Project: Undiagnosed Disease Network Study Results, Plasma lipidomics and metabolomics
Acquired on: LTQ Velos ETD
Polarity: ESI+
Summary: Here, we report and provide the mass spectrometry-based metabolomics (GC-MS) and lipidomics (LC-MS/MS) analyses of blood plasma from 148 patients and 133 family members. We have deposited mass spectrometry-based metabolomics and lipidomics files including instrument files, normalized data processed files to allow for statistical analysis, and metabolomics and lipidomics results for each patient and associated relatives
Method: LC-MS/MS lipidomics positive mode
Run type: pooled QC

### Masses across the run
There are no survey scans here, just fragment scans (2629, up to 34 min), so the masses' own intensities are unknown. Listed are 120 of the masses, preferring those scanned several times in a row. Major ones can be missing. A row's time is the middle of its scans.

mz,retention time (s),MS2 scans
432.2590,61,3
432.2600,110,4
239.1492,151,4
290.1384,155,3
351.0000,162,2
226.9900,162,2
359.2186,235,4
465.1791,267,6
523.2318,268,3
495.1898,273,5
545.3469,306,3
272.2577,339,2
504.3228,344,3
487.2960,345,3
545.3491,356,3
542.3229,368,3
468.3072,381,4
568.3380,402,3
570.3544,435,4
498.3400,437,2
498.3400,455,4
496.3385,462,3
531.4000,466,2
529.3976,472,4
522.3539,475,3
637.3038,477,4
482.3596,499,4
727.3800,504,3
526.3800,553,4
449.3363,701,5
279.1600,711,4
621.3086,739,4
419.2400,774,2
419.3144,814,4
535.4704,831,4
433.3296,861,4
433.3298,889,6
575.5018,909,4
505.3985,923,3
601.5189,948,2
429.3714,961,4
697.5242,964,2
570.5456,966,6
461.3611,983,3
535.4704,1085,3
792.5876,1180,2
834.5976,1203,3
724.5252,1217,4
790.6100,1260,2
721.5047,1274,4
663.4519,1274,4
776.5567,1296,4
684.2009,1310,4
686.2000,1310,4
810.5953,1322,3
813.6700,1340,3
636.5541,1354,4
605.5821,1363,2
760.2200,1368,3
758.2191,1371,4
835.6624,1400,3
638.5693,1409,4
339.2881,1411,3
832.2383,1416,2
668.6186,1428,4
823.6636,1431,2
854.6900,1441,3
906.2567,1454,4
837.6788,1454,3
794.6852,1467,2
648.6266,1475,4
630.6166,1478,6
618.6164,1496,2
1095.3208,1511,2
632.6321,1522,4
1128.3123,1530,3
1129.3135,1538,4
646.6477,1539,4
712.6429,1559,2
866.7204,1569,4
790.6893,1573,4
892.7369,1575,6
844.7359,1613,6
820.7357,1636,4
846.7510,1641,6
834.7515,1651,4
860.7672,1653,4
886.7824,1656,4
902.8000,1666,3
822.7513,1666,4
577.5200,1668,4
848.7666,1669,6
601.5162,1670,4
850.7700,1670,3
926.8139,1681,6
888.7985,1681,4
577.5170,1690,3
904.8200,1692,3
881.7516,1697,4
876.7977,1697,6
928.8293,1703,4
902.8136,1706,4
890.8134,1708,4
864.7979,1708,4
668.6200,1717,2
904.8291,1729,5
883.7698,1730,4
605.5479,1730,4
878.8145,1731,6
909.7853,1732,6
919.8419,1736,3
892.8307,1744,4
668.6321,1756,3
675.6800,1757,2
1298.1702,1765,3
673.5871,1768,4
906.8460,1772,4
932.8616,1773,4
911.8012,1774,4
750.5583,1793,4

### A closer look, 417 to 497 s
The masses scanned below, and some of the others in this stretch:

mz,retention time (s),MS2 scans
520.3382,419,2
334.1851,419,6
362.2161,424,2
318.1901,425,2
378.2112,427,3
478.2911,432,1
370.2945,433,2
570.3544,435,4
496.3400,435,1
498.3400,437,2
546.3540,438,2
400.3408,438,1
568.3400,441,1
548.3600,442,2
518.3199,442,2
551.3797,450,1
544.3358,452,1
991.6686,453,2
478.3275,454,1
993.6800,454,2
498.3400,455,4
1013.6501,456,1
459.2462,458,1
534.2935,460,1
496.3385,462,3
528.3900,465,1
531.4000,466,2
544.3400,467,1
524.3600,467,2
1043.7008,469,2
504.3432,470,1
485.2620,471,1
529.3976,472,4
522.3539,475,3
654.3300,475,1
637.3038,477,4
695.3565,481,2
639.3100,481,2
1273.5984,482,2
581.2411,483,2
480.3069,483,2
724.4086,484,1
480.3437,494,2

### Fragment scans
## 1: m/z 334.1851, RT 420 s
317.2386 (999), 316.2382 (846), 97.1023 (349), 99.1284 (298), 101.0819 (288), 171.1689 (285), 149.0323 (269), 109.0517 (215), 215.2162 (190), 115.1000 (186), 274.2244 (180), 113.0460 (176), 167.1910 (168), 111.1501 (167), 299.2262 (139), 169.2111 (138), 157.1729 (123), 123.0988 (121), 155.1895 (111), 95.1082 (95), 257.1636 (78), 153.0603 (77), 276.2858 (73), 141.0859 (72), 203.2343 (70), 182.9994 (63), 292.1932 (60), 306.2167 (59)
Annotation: The ion is C15H28NO7+. This scan alone may not settle the call.

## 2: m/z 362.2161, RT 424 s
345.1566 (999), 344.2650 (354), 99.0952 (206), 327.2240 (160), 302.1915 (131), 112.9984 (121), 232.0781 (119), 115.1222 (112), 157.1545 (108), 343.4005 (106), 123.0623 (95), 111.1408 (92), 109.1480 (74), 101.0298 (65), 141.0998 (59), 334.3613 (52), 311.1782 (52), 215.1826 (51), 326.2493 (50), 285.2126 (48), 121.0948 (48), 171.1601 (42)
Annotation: The ion is C17H32NO7+. This scan alone may not settle the call. Much of the strong signal is not assigned to this ion.

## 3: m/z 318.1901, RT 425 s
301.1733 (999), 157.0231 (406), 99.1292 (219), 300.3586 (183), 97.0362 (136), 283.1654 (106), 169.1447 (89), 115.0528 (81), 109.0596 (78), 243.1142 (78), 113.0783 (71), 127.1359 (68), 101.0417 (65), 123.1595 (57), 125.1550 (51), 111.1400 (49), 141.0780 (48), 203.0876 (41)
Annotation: The ion is C15H28NO6+. This scan alone may not settle the call. Much of the strong signal is not assigned to this ion.

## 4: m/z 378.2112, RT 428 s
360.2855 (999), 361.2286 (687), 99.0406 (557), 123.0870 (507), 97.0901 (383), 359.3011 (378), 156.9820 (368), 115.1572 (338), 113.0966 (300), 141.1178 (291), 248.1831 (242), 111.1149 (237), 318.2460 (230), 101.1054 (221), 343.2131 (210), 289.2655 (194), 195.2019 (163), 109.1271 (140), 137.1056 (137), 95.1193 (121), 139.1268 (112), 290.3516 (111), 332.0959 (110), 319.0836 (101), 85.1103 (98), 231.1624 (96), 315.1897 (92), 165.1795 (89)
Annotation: Tentative composition C17H32NO8+. This scan alone may not settle the call. Much of the strong signal is not assigned to this ion.

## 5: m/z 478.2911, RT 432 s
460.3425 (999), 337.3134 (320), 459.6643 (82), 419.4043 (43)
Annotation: The ion is C23H45NO7P+. This scan alone may not settle the call. Much of the strong signal is not assigned to this ion.

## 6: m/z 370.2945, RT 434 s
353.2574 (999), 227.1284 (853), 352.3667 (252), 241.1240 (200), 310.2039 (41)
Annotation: Tentative composition C21H40NO4+. This scan alone may not settle the call.

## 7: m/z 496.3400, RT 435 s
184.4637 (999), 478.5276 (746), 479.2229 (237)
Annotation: Tentative composition C24H51NO7P+. This scan alone may not settle the call. Much of the strong signal is not assigned to this ion.

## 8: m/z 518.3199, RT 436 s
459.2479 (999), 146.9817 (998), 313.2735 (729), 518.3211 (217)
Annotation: Tentatively the lipid LPC 16:0 (C24H50NO7P, [M+Na]+). Confidence 0.64.
Fragment ions: 518.3211 C24H50NNaO7P+ (precursor); 459.2479 C21H41NaO7P+ (loss of C3H9N); 313.2735 C19H37O3+; 146.9817 C2H5NaO4P+

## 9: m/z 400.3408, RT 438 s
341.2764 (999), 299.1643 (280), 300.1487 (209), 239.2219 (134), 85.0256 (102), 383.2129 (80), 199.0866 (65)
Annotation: The ion is C23H46NO4+. This scan alone may not settle the call. Much of the strong signal is not assigned to this ion.

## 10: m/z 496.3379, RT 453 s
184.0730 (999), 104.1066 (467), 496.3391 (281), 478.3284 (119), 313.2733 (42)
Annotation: Level 3: LPC 16:0 | C24H50NO7P | [M+H]+. The spectrum gives chain length, not branching or attachment site.
Fragment ions: 496.3391 C24H51NO7P+ (precursor); 478.3284 C24H49NO6P+ (loss of H2O); 313.2733 C19H37O3+ (loss of C5H14NO4P); 184.0730 C5H15NO4P+; 104.1066 C5H14NO+

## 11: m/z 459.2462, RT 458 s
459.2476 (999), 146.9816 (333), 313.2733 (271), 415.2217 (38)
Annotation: [M+Na]+ of C21H41O7P; a weak lead is C=COP(=O)(O)OCC(O)COC(=O)CCCCCCCCCCCCCCC or something close to it. Confidence 0.51.
Ranked candidates for C21H41O7P [M+Na]+: C=COP(=O)(O)OCC(O)COC(=O)CCCCCCCCCCCCCCC (25%); CCCCCCCCCCCCCCCC(=O)OCC(O)COP1(=O)OCCO1 (in silico) (10%); not listed (65%)
Fragment ions: 459.2476 C21H41NaO7P+ (precursor); 313.2733 C19H37O3+ (loss of C2H4NaO4P); 146.9816 C2H5NaO4P+

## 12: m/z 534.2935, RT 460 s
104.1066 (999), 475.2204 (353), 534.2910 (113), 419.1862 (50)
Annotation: Appears at about the same time as scan 10, and the two masses fit one molecule, C24H50NO7P, as [M+H]+ there and [M+K]+ here. Tentatively the lipid LPC 16:0 (C24H50NO7P, [M+K]+). Confidence 0.51.
Fragment ions: 534.2910 C24H50KNO7P+ (precursor); 475.2204 C21H41KO7P+ (loss of C3H9N); 104.1066 C5H14NO+

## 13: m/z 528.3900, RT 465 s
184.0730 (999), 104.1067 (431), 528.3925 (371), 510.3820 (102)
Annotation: Fragments with one fitting formula: 104.1067 C5H14NO+. Commonly read as 104.1067 (choline), though other structures fit. Ranked ion formulas (unconfirmed): C28H55N3O4P+ 0.09. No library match.

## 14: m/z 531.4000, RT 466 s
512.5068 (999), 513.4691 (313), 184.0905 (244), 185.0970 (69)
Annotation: Tentative composition C33H55O5+. This scan alone may not settle the call. Much of the strong signal is not assigned to this ion.

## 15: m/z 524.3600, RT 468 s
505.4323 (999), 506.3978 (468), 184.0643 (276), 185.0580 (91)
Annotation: Tentative composition C26H53NO7P+. What was isolated is the M+2 isotope of that ion.

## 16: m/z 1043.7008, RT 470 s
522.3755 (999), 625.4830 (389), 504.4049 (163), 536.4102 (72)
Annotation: Tentative composition C52H105N2O14P2+. This scan alone may not settle the call. Much of the strong signal is not assigned to this ion.

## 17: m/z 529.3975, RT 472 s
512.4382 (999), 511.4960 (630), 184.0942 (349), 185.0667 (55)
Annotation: Tentative composition C32H53N2O4+. This scan alone may not settle the call. Much of the strong signal is not assigned to this ion.

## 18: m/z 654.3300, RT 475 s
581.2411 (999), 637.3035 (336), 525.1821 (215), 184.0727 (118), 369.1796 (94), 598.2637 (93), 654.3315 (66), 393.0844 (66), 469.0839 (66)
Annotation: Tentative composition C33H54NO8P2+. Confidence 0.58.
Ranked candidates for C33H50O8P2 [M+NH4]+: CC(C)(C)c1ccc(OP2(=O)OCC3(CO2)COP(=O)(Oc2ccc(C(C)(C)C)cc2C(C)(C)C)OC3)c(C(C)(C)C)c1 (33%); not listed (67%)
Fragment ions: 654.3315 C33H54NO8P2+ (precursor); 637.3035 C33H51O8P2+ (loss of NH3); 581.2411 C29H43O8P2+ (loss of C4H11N); 393.0844 C15H23O8P2+; 184.0727 C5H15NO4P+

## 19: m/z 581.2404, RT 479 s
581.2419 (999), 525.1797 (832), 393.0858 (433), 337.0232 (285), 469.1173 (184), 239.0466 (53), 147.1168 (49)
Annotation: Neutral losses: C4H8 to 525.1797. Fragments with one fitting formula: 147.1168 C11H15+. Ranked ion formulas (unconfirmed): C23H42NaO15+ 0.23; C29H43O8P2+ 0.15. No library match.

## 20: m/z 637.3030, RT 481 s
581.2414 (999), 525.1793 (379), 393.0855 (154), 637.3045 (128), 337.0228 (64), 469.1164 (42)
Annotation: Tentative composition C33H51O8P2+. This ion alone may not settle the call. Confidence 0.68.
Fragment ions: 637.3045 C33H51O8P2+ (precursor); 581.2414 C29H43O8P2+ (loss of C4H8); 525.1793 C25H35O8P2+ (loss of C8H16); 469.1164 C21H27O8P2+ (loss of C12H24); 393.0855 C15H23O8P2+; 337.0228 C11H15O8P2+

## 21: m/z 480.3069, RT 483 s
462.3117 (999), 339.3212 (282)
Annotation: The ion is C23H47NO7P+. This scan alone may not settle the call. Much of the strong signal is not assigned to this ion.

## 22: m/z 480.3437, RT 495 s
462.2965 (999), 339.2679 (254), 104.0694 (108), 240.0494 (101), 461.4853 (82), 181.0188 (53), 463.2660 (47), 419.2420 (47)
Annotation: Tentative composition C24H51NO6P+. This scan alone may not settle the call.

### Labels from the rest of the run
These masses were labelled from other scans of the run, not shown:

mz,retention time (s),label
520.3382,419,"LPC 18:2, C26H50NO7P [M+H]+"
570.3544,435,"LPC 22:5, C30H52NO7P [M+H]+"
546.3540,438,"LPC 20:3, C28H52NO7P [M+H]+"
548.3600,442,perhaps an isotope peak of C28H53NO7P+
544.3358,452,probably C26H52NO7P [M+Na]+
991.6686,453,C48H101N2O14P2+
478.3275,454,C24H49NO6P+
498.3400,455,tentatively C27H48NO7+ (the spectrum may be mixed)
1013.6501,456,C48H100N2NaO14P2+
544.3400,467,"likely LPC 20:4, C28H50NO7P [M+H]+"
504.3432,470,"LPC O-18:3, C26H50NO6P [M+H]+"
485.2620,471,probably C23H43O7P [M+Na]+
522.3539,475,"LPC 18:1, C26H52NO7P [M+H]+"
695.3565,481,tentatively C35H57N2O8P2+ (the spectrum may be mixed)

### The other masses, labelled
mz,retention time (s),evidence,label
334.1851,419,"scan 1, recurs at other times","probably C15H28NO7+ (perhaps background, or a peak's tail)"
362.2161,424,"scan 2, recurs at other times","probably C17H32NO7+ (the spectrum may be mixed) (perhaps background, or a peak's tail)"
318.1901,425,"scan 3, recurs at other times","probably C15H28NO6+ (the spectrum may be mixed) (perhaps background, or a peak's tail)"
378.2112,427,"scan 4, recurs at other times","tentatively C17H32NO8+ (the spectrum may be mixed) (perhaps background, or a peak's tail)"
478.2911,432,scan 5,probably C23H45NO7P+ (the spectrum may be mixed)
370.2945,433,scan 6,tentatively C21H40NO4+
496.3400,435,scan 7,tentatively C24H51NO7P+ (the spectrum may be mixed)
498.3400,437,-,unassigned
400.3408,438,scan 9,probably C23H46NO4+ (the spectrum may be mixed)
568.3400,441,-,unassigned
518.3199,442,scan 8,"tentatively LPC 16:0, C24H50NO7P [M+Na]+"
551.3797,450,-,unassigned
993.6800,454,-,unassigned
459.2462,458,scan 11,"tentatively C=COP(=O)(O)OCC(O)COC(=O)CCCCCCCCCCCCCCC or an isomer, C21H41O7P [M+Na]+"
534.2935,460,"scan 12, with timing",probably [M+K]+ of the molecule that gives 496.3385 (LPC 16:0)
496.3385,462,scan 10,"LPC 16:0, C24H50NO7P [M+H]+"
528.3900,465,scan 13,unassigned
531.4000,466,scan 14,tentatively C33H55O5+ (the spectrum may be mixed)
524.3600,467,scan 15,perhaps an isotope peak of C26H53NO7P+
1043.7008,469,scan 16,tentatively C52H105N2O14P2+ (the spectrum may be mixed)
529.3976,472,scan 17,tentatively C32H53N2O4+ (the spectrum may be mixed)
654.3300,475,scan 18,tentatively C33H54NO8P2+
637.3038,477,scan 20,tentatively C33H51O8P2+
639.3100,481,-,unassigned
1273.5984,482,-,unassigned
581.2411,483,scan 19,unassigned
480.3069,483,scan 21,probably C23H47NO7P+ (the spectrum may be mixed)
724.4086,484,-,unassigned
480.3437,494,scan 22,tentatively C24H51NO6P+

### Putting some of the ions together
- At 462 s, 2 masses probably come from one molecule, LPC 16:0 (C24H50NO7P): 496.3385 [M+H]+ and 534.2935 [M+K]+.